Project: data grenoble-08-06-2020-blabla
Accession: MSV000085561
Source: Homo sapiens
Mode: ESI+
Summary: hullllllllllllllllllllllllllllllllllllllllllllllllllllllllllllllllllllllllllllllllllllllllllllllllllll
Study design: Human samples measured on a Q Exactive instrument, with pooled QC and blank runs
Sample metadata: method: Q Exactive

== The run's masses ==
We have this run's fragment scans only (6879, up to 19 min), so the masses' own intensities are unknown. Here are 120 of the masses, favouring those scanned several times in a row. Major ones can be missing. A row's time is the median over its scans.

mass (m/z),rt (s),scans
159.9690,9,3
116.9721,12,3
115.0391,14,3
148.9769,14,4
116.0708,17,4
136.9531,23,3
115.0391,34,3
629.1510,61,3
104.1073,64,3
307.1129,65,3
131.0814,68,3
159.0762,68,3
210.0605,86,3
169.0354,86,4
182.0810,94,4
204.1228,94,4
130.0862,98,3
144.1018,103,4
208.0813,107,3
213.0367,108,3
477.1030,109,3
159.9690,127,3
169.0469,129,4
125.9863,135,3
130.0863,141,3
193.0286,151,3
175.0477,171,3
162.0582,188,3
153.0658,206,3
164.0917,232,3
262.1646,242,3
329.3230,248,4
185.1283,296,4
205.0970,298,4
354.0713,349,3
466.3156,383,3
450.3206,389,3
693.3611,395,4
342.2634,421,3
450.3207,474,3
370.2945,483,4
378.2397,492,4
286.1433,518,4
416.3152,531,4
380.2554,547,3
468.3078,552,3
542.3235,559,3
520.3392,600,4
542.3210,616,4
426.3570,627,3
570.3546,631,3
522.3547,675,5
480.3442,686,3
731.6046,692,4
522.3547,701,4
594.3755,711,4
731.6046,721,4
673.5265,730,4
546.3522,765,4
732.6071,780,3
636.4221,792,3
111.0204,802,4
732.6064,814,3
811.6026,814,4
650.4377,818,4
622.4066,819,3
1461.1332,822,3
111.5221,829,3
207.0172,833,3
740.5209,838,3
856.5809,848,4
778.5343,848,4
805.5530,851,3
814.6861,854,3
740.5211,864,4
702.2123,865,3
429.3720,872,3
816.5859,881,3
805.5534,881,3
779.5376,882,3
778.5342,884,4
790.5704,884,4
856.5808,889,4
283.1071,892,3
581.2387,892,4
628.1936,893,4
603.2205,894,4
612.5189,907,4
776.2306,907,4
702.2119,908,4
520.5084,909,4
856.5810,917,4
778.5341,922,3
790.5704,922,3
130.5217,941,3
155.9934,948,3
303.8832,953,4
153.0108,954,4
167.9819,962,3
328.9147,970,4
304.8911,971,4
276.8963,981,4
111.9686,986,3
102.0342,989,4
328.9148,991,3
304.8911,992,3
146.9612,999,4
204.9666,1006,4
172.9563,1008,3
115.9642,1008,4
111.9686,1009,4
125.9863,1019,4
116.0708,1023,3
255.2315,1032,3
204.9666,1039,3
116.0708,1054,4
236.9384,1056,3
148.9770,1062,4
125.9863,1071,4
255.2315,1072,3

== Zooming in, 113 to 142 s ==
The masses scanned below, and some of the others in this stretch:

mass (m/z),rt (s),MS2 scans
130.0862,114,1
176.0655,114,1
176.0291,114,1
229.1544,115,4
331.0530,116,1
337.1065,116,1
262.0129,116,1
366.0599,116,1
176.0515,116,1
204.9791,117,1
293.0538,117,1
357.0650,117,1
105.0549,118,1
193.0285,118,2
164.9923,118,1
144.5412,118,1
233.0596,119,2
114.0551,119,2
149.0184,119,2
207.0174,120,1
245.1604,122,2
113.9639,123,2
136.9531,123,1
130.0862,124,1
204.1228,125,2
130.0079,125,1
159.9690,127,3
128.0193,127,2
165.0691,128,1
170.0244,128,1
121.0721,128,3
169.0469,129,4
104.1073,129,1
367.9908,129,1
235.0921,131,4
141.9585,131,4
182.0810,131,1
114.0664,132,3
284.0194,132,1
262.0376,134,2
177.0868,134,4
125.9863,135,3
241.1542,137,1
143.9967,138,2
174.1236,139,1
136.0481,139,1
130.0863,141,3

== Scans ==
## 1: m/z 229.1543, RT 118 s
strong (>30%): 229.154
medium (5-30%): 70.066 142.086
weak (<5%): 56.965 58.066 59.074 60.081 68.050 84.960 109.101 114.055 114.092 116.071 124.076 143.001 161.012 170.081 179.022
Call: Tentatively Tmap, CC(C(=O)N1CCCC1C(=O)[O-])[N+](C)(C)C (C11H21N2O3, [M]+). Class: Carboxylic acids and derivatives.
Peak formulas, by exact mass:
58.066: C3H8N+ loss of C8H13NO3
60.081: C3H10N+ loss of C8H11NO3
70.066: C4H8N+ loss of C7H13NO3
114.055: C5H8NO2+ loss of C6H13NO
124.076: C7H10NO+ loss of C4H11NO2
142.086: C7H12NO2+ loss of C4H9NO
170.081: C8H12NO3+ loss of C3H9N
229.154: precursor
Candidates for C11H20N2O3 [M]+, with the chance of each:
Tmap, CC(C(=O)N1CCCC1C(=O)[O-])[N+](C)(C)C (69%)
something else (31%)

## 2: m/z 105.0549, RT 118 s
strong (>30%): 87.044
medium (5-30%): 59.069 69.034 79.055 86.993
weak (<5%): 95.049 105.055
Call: Likely formula C4H8O3 ([M+H]+, ion C4H9O3+).
Peak formulas, by exact mass:
69.034: C4H5O+ loss of 2 H2O
87.044: C4H7O2+ loss of H2O
105.055: precursor
Candidates for C4H8O3 [M+H]+, with the chance of each:
4-Hydroxybutyric acid, O=C(O)CCCO (12%)
something else (88%)

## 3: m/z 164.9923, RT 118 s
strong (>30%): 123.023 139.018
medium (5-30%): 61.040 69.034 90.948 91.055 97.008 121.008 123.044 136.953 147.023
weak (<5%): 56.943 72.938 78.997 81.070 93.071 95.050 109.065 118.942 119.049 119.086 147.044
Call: No confident match or formula.

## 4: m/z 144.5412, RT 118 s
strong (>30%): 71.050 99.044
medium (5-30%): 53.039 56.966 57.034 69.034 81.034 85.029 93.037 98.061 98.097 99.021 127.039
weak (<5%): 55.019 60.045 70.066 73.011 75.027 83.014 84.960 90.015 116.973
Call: Unknown.

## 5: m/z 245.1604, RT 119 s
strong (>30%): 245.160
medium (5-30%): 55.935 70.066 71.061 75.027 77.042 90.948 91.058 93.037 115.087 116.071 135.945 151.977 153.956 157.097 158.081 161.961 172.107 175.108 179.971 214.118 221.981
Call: Likely formula C10H20N4O3 ([M+H]+, ion C10H21N4O3+).

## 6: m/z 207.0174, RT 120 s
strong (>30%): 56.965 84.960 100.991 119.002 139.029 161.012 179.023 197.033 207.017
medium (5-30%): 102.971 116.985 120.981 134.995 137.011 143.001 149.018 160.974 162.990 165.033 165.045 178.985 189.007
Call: Reads as calcium adduct ion (CaC5H11O6+).

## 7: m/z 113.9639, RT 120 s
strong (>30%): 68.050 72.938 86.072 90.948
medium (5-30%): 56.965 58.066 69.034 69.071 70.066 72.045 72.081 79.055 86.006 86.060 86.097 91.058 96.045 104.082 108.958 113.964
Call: Reads as iron adduct ion (FeC2H4NO+).

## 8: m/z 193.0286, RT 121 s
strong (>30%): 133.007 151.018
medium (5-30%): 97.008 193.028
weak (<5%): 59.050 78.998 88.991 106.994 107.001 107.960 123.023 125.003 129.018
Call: Losses from the precursor: C2H2O to 151.018, C2H4O2 to 133.007.

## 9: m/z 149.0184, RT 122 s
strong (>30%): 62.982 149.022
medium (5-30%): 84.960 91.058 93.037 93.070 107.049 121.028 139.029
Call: Elutes with scan 2, and the two masses fit one molecule, C4H8O3, as [M+H]+ there and [M+2Na-H]+ here. Going by this scan only: Reads as inorganic or metal-containing ion. A better scan would help confirm this.

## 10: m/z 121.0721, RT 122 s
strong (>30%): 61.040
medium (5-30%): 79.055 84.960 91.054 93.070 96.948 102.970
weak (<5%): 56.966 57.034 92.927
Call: Possibly a dimer of the ion at 61.040.

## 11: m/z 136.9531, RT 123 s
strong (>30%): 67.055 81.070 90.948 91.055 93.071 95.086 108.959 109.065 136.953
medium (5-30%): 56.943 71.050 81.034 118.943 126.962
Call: Reads as iron adduct ion (FeCH5O4+).

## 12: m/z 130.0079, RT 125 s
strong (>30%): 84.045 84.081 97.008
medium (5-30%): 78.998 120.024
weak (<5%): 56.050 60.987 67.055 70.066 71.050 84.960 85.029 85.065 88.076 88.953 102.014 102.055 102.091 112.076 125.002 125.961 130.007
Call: Reads as aluminium adduct ion (AlC3H5NO3+).

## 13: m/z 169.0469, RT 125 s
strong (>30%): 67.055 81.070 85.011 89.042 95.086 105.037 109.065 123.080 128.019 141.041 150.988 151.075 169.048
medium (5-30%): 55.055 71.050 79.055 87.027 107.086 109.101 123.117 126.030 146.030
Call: By mass alone: 71.050 C4H7O+, 67.055 C5H7+.

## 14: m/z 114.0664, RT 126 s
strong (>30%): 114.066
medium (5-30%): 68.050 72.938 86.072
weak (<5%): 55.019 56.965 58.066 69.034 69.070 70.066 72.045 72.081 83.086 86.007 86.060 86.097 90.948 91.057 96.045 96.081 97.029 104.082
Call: Best ion formula, uncertain: C4H8N3O+.

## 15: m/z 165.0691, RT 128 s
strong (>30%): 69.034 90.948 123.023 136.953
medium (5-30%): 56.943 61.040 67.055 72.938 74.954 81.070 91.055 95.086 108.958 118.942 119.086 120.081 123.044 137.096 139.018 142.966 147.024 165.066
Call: Losses from the precursor: C3H6 to 123.023. By mass alone: 91.055 C7H7+.

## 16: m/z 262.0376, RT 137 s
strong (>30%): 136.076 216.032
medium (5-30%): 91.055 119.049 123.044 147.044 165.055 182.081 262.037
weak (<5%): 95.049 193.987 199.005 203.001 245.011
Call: [M+H]+ of C9H11NO6S, probably tyrosine O-sulfate, NC(Cc1ccc(OS(=O)(=O)O)cc1)C(=O)O. Class: Carboxylic acids and derivatives.
Peak formulas, by exact mass:
91.055: C7H7+ benzyl/tropylium
119.049: C8H7O+ loss of CH5NO5S
123.044: C7H7O2+ loss of C2H5NO4S
136.076: C8H10NO+ tyrosine immonium
165.055: C9H9O3+ loss of H3NO3S
182.081: C9H12NO3+ loss of SO3
216.032: C8H10NO4S+ loss of CH2O2
262.037: precursor
Candidates for C9H11NO6S [M+H]+, with the chance of each:
tyrosine O-sulfate, NC(Cc1ccc(OS(=O)(=O)O)cc1)C(=O)O (77%)
something else (23%)

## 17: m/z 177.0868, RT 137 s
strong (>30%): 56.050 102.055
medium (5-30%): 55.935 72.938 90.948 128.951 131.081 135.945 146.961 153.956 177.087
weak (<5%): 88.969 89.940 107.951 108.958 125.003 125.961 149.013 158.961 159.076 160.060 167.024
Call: [M+H]+ of C6H12N2O4, probably Ethylenediaminediacetic acid, O=C(O)CNCCNCC(=O)O. Class: Carboxylic acids and derivatives.
Peak formulas, by exact mass:
56.050: C3H6N+ loss of C3H7NO4
102.055: C4H8NO2+ loss of C2H5NO2
131.081: C5H11N2O2+ loss of CH2O2
177.087: precursor
Candidates for C6H12N2O4 [M+H]+, with the chance of each:
Ethylenediaminediacetic acid, O=C(O)CNCCNCC(=O)O (71%)
2-amino-4-(2-aminoacetyl)oxybutanoic acid, NCC(=O)OCCC(N)C(=O)O (5%)
something else (24%)

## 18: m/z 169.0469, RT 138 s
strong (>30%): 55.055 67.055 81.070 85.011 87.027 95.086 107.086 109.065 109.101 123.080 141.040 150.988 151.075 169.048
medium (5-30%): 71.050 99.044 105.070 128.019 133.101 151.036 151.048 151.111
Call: Likely formula C6H10O4 ([M+Na]+, ion C6H10NaO4+).

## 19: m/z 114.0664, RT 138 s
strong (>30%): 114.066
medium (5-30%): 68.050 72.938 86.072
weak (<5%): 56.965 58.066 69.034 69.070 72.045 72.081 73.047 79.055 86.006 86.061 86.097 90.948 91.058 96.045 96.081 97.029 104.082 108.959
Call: Best ion formula, uncertain: C4H8N3O+.

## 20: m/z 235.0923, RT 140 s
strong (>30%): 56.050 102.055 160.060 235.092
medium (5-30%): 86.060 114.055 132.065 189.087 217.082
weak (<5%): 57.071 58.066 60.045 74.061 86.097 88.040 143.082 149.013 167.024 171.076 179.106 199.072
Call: [M+H]+ of C8H14N2O6, probably Ethylenediaminetriacetic acid, O=C(O)CNCCN(CC(=O)O)CC(=O)O. Class: Carboxylic acids and derivatives.
Peak formulas, by exact mass:
56.050: C3H6N+ loss of C5H9NO6
74.061: C3H8NO+ loss of C5H7NO5
86.060: C4H8NO+ loss of C4H7NO5
88.040: C3H6NO2+ loss of C5H9NO4
102.055: C4H8NO2+ loss of C4H7NO4
114.055: C5H8NO2+ loss of C3H7NO4
132.065: C5H10NO3+ loss of C3H5NO3
160.060: C6H10NO4+ loss of C2H5NO2
189.087: C7H13N2O4+ loss of CH2O2
217.082: C8H13N2O5+ loss of H2O
235.092: precursor
Candidates for C8H14N2O6 [M+H]+, with the chance of each:
Ethylenediaminetriacetic acid, O=C(O)CNCCN(CC(=O)O)CC(=O)O (71%)
something else (29%)

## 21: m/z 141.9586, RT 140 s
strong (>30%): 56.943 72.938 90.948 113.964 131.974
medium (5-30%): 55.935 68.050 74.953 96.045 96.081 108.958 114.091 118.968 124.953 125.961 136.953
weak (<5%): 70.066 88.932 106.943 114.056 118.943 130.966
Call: Reads as inorganic or metal-containing ion.

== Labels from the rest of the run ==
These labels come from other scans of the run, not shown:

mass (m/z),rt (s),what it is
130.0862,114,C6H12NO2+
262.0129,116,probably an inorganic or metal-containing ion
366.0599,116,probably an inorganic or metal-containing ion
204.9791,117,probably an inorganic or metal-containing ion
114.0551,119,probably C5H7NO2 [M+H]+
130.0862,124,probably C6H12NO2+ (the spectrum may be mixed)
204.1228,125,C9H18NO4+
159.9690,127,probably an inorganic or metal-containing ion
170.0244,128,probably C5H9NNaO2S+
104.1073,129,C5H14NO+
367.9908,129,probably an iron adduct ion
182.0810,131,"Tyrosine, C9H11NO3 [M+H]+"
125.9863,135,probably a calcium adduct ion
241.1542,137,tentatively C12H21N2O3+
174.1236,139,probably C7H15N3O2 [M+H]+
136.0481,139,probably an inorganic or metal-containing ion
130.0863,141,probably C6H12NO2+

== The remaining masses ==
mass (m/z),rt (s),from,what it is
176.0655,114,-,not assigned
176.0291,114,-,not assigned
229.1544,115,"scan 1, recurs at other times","tentatively Tmap, C11H21N2O3 [M]+ (perhaps background, or a peak's tail)"
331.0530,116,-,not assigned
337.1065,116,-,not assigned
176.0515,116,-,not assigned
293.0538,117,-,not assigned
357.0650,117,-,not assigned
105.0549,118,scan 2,probably C4H8O3 [M+H]+
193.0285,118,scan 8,not assigned
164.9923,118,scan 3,not assigned
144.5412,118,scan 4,not assigned
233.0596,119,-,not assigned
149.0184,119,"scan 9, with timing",probably [M+2Na-H]+ of the molecule that gives 105.0549 (C4H8O3)
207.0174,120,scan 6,probably a calcium adduct ion
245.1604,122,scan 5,probably C10H20N4O3 [M+H]+
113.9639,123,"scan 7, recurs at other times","probably an iron adduct ion (perhaps background, or a peak's tail)"
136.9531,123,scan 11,probably an iron adduct ion
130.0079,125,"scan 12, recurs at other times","probably an aluminium adduct ion (perhaps background, or a peak's tail)"
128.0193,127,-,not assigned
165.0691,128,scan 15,not assigned
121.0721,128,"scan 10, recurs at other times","not assigned (perhaps background, or a peak's tail)"
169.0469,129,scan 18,probably C6H10O4 [M+Na]+
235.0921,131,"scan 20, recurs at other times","likely Ethylenediaminetriacetic acid, C8H14N2O6 [M+H]+ (perhaps background, or a peak's tail)"
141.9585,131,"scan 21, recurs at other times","probably an inorganic or metal-containing ion (perhaps background, or a peak's tail)"
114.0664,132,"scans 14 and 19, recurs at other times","tentatively C4H8N3O+ (perhaps background, or a peak's tail)"
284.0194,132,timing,probably [M+Na]+ of the molecule that gives 262.0376 (likely tyrosine O-sulfate)
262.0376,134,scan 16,"likely tyrosine O-sulfate, C9H11NO6S [M+H]+"
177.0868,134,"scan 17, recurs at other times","likely Ethylenediaminediacetic acid, C6H12N2O4 [M+H]+ (perhaps background, or a peak's tail)"
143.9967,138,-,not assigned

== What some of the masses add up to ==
- At 118 s, 2 masses probably come from one molecule, C4H8O3: 105.0549 [M+H]+ and 149.0184 [M+2Na-H]+.
- At 134 s, 2 masses probably come from one molecule, likely tyrosine O-sulfate (C9H11NO6S): 262.0376 [M+H]+ and 284.0194 [M+Na]+.